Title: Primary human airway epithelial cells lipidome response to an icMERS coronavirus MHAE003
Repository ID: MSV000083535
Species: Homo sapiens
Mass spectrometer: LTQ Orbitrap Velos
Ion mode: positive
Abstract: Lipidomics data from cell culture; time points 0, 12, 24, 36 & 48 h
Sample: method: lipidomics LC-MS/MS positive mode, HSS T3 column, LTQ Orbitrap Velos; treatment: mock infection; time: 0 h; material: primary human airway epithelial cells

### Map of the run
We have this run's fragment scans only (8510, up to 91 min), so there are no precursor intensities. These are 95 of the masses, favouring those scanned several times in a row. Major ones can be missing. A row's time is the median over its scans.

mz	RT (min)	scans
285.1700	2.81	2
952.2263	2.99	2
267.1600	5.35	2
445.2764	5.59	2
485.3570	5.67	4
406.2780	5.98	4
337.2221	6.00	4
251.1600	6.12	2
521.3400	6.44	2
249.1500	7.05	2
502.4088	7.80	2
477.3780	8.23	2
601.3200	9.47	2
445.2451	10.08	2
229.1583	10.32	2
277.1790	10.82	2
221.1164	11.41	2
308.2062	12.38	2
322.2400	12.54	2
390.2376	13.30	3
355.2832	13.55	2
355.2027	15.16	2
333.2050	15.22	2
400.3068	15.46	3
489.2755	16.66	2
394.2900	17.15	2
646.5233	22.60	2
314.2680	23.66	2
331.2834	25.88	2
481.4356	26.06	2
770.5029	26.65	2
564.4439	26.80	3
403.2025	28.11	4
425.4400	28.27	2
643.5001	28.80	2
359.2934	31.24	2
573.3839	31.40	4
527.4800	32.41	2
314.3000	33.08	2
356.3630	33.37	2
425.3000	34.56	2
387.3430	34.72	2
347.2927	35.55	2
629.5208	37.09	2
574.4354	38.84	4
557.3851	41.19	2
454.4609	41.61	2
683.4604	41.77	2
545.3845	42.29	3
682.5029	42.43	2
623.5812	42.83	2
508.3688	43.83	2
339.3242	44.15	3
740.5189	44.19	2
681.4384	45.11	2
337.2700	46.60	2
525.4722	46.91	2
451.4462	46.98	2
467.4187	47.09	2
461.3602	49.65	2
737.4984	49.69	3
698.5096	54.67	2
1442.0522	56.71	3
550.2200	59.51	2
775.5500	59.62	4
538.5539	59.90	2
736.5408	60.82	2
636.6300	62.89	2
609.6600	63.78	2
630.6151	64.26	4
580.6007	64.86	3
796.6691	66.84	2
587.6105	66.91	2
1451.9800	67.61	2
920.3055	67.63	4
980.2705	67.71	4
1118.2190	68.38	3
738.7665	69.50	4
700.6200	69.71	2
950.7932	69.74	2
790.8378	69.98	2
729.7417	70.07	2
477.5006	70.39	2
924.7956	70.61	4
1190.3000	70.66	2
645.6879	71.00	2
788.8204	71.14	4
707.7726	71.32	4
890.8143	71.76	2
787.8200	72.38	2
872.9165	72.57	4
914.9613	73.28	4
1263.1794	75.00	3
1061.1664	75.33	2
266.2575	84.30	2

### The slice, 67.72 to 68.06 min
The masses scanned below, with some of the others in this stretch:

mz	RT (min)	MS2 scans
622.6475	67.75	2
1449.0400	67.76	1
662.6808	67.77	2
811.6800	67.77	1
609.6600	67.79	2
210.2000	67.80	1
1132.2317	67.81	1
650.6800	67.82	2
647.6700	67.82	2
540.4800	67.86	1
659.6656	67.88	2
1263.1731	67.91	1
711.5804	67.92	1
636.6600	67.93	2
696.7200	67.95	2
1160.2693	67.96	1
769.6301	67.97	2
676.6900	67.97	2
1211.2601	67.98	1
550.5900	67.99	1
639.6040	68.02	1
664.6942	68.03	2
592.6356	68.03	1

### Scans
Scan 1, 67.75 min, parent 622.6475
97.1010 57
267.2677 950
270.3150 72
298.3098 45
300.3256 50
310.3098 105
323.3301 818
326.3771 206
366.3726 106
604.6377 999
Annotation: Ion formula probably C41H84NO2+.
Peaks: 97.1010 = C7H13+; 267.2677 = C18H35O+; 270.3150 = C18H40N+; 298.3098 = C19H40NO+; 300.3256 = C19H42NO+; 310.3098 = C20H40NO+; 323.3301 = C22H43O+; 326.3771 = C22H48N+; 366.3726 = C24H48NO+; 604.6377 = C41H82NO+ (loss of H2O)

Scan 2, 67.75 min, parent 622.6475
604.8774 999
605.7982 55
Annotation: Ion formula probably C41H84NO2+. Some main peaks are unassigned, so the spectrum may be mixed.

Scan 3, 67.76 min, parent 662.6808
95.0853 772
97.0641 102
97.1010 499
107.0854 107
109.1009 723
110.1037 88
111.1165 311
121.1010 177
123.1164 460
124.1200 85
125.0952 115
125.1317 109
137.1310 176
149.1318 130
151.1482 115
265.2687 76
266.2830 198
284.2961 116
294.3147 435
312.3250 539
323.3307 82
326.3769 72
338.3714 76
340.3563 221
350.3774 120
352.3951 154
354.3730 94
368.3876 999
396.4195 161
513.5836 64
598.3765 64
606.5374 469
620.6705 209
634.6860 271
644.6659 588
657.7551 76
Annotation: Likely formula C44H89NO3 ([M+H-H2O]+, ion C44H88NO2+).
Peaks: 95.0853 = C7H11+; 97.0641 = C6H9O+; 97.1010 = C7H13+; 107.0854 = C8H11+; 109.1009 = C8H13+; 111.1165 = C8H15+; 121.1010 = C9H13+; 123.1164 = C9H15+; 125.0952 = C8H13O+; 125.1317 = C9H17+; 137.1310 = C10H17+; 149.1318 = C11H17+; 151.1482 = C11H19+; 266.2830 = C18H36N+; 284.2961 = C18H38NO+; 294.3147 = C20H40N+; 312.3250 = C20H42NO+; 323.3307 = C22H43O+; 326.3769 = C22H48N+; 340.3563 = C22H46NO+; 350.3774 = C24H48N+; 352.3951 = C24H50N+; 354.3730 = C23H48NO+; 368.3876 = C24H50NO+; 396.4195 = C26H54NO+; 620.6705 = C42H86NO+ (loss of C2H2O); 634.6860 = C43H88NO+ (loss of CO); 644.6659 = C44H86NO+ (loss of H2O)

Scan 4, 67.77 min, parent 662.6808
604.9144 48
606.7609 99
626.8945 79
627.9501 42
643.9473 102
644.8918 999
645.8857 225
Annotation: Ion formula probably C44H88NO2+. A better scan would help confirm this.

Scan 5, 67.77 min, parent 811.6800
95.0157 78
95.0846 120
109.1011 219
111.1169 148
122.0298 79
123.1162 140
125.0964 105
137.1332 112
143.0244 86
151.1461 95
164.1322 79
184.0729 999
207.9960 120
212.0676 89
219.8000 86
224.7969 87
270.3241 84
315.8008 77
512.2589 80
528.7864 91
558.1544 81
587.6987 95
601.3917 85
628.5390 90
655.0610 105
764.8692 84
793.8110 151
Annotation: By mass alone: 137.1332 C10H17+, 125.0964 C8H13O+, 123.1162 C9H15+, 111.1169 C8H15+, 109.1011 C8H13+. Formula: undetermined. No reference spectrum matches.

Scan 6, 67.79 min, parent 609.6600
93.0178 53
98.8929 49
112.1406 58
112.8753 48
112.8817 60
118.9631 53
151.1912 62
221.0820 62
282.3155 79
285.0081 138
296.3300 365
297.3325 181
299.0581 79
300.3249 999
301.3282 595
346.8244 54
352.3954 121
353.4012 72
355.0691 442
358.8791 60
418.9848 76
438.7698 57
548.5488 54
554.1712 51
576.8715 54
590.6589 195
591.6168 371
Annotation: Likely inorganic or metal-containing ion. A better scan would help confirm this.

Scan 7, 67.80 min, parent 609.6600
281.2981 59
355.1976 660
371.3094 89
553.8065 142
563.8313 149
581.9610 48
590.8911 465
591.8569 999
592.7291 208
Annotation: Likely inorganic or metal-containing ion. A better scan would help confirm this.

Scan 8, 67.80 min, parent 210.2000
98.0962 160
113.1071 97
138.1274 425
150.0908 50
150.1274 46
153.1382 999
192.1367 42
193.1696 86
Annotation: Formula: undetermined. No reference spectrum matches.

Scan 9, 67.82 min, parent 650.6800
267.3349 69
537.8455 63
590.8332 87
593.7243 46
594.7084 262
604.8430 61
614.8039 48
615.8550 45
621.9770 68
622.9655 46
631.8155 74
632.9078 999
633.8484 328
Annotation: Ion formula probably C43H88NO2+. A better scan would help confirm this.

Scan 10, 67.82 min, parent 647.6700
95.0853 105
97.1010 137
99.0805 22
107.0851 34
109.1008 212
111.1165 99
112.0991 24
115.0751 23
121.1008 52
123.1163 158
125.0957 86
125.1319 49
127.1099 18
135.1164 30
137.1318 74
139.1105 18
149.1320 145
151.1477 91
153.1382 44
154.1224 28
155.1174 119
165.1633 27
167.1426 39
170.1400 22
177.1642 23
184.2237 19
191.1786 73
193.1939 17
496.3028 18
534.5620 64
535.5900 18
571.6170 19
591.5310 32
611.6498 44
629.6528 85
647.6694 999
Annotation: Likely formula C44H86O2 ([M+H]+, ion C44H87O2+).
Peaks: 95.0853 = C7H11+; 97.1010 = C7H13+; 99.0805 = C6H11O+; 107.0851 = C8H11+; 109.1008 = C8H13+; 111.1165 = C8H15+; 115.0751 = C6H11O2+; 121.1008 = C9H13+; 123.1163 = C9H15+; 125.0957 = C8H13O+; 125.1319 = C9H17+; 135.1164 = C10H15+; 137.1318 = C10H17+; 139.1105 = C9H15O+; 149.1320 = C11H17+; 151.1477 = C11H19+; 165.1633 = C12H21+; 167.1426 = C11H19O+; 177.1642 = C13H21+; 191.1786 = C14H23+; 193.1939 = C14H25+; 571.6170 = C41H79+ (loss of C3H8O2); 611.6498 = C44H83+ (loss of 2 H2O); 647.6694 = C44H87O2+ precursor

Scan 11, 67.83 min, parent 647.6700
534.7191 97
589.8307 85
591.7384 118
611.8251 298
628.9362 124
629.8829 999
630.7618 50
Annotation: Ion formula probably C44H87O2+. A better scan would help confirm this.

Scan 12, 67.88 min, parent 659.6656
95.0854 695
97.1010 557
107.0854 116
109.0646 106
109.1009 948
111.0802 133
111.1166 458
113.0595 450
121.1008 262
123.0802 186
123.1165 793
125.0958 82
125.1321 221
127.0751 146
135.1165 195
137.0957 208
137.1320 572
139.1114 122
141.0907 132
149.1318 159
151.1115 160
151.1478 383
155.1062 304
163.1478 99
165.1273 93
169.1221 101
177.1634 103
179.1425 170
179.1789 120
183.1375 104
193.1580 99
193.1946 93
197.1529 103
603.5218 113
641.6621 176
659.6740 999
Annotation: Ranked ion formulas (unconfirmed): C45H87O2+, score 0.80. Assuming C45H87O2+: fragment formulas: 641.6621 C45H85O+, 197.1529 C12H21O2+, 193.1946 C14H25+, 193.1580 C13H21O+, 183.1375 C11H19O2+, 179.1789 C13H23+, 179.1425 C12H19O+, 177.1634 C13H21+, 169.1221 C10H17O2+, 165.1273 C11H17O+, 163.1478 C12H19+, 155.1062 C9H15O2+, 151.1478 C11H19+, 151.1115 C10H15O+, 149.1318 C11H17+, 141.0907 C8H13O2+, 139.1114 C9H15O+, 137.1320 C10H17+, 137.0957 C9H13O+, 135.1165 C10H15+, 127.0751 C7H11O2+, 125.1321 C9H17+, 125.0958 C8H13O+, 123.1165 C9H15+, 123.0802 C8H11O+, 121.1008 C9H13+, 113.0595 C6H9O2+, 111.1166 C8H15+, 111.0802 C7H11O+, 109.1009 C8H13+, 109.0646 C7H9O+, 107.0854 C8H11+, 97.1010 C7H13+, 95.0854 C7H11+. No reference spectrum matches.

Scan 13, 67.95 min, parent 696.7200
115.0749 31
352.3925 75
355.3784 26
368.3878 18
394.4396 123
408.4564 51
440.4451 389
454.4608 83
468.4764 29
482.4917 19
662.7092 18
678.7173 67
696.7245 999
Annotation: Ranked ion formulas (unconfirmed): C45H94NO3+, score 0.50. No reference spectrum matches.

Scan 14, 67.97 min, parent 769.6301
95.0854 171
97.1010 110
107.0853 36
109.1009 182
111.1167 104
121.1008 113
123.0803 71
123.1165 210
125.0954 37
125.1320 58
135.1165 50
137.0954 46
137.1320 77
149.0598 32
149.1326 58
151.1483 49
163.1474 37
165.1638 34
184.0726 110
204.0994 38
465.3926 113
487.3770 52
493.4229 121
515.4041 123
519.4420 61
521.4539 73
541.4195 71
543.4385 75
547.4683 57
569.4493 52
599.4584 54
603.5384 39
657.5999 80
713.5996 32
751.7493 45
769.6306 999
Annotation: By mass alone: 165.1638 C12H21+, 163.1474 C12H19+, 151.1483 C11H19+, 149.1326 C11H17+, 137.1320 C10H17+, 135.1165 C10H15+, 125.1320 C9H17+, 123.1165 C9H15+, 121.1008 C9H13+, 111.1167 C8H15+, 109.1009 C8H13+, 107.0853 C8H11+, 97.1010 C7H13+, 95.0854 C7H11+. Formula: undetermined. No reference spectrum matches.

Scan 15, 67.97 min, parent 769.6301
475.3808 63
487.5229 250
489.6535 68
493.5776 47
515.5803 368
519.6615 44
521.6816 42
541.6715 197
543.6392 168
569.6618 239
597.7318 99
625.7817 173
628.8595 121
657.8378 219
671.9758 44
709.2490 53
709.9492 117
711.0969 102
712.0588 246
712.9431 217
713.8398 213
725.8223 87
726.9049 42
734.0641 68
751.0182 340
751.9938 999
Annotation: Ion formula probably C47H86NaO6+. A better scan would help confirm this.

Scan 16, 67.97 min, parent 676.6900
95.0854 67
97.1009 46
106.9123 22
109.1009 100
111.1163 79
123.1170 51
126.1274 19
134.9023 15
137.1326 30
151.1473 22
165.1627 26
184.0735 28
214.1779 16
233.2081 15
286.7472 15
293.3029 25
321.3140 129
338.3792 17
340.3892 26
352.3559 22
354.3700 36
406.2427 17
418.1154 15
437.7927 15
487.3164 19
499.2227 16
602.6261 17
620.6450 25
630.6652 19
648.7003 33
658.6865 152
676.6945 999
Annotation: Ion formula probably C45H90NO2+.
Peaks: 95.0854 = C7H11+; 97.1009 = C7H13+; 109.1009 = C8H13+; 111.1163 = C8H15+; 123.1170 = C9H15+; 126.1274 = C8H16N+; 137.1326 = C10H17+; 151.1473 = C11H19+; 165.1627 = C12H21+; 321.3140 = C22H41O+; 338.3792 = C23H48N+; 352.3559 = C23H46NO+; 354.3700 = C23H48NO+; 602.6261 = C41H80NO+ (loss of C4H10O); 648.7003 = C44H90NO+ (loss of CO); 658.6865 = C45H88NO+ (loss of H2O); 676.6945 = C45H90NO2+ precursor

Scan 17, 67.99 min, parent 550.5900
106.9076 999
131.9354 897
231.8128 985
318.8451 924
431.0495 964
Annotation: Ion formula probably C37H76NO+.

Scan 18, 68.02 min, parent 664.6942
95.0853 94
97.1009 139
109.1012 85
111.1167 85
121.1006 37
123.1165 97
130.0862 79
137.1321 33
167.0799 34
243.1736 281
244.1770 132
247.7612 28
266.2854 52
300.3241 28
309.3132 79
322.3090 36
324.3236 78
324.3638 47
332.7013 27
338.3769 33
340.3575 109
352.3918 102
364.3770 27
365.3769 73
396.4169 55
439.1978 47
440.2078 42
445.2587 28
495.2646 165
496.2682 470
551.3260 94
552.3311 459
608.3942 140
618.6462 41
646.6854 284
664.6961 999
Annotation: Ion formula probably C44H90NO2+. A better scan would help confirm this.

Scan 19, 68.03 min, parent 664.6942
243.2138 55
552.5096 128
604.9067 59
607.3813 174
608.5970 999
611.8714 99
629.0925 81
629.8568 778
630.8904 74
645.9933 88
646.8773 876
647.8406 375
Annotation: Ion formula probably C44H90NO2+. Some main peaks are unassigned, so the spectrum may be mixed.

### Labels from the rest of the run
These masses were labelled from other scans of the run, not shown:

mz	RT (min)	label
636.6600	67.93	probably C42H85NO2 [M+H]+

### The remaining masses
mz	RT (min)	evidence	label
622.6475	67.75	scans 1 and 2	tentatively C41H84NO2+
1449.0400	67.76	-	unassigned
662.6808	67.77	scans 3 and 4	probably C44H89NO3 [M+H-H2O]+
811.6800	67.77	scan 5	unassigned
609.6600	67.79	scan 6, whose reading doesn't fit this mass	unassigned
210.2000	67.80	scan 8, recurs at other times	unassigned (perhaps background, or a peak's tail)
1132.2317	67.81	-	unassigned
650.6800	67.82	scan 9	tentatively C43H88NO2+
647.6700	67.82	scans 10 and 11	probably C44H86O2 [M+H]+
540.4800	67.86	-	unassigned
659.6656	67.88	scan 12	unassigned
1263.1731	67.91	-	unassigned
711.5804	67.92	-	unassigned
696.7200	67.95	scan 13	unassigned
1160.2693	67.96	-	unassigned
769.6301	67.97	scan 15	tentatively C47H86NaO6+
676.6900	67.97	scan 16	tentatively C45H90NO2+
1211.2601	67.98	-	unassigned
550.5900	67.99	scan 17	tentatively C37H76NO+
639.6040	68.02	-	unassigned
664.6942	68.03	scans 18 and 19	tentatively C44H90NO2+
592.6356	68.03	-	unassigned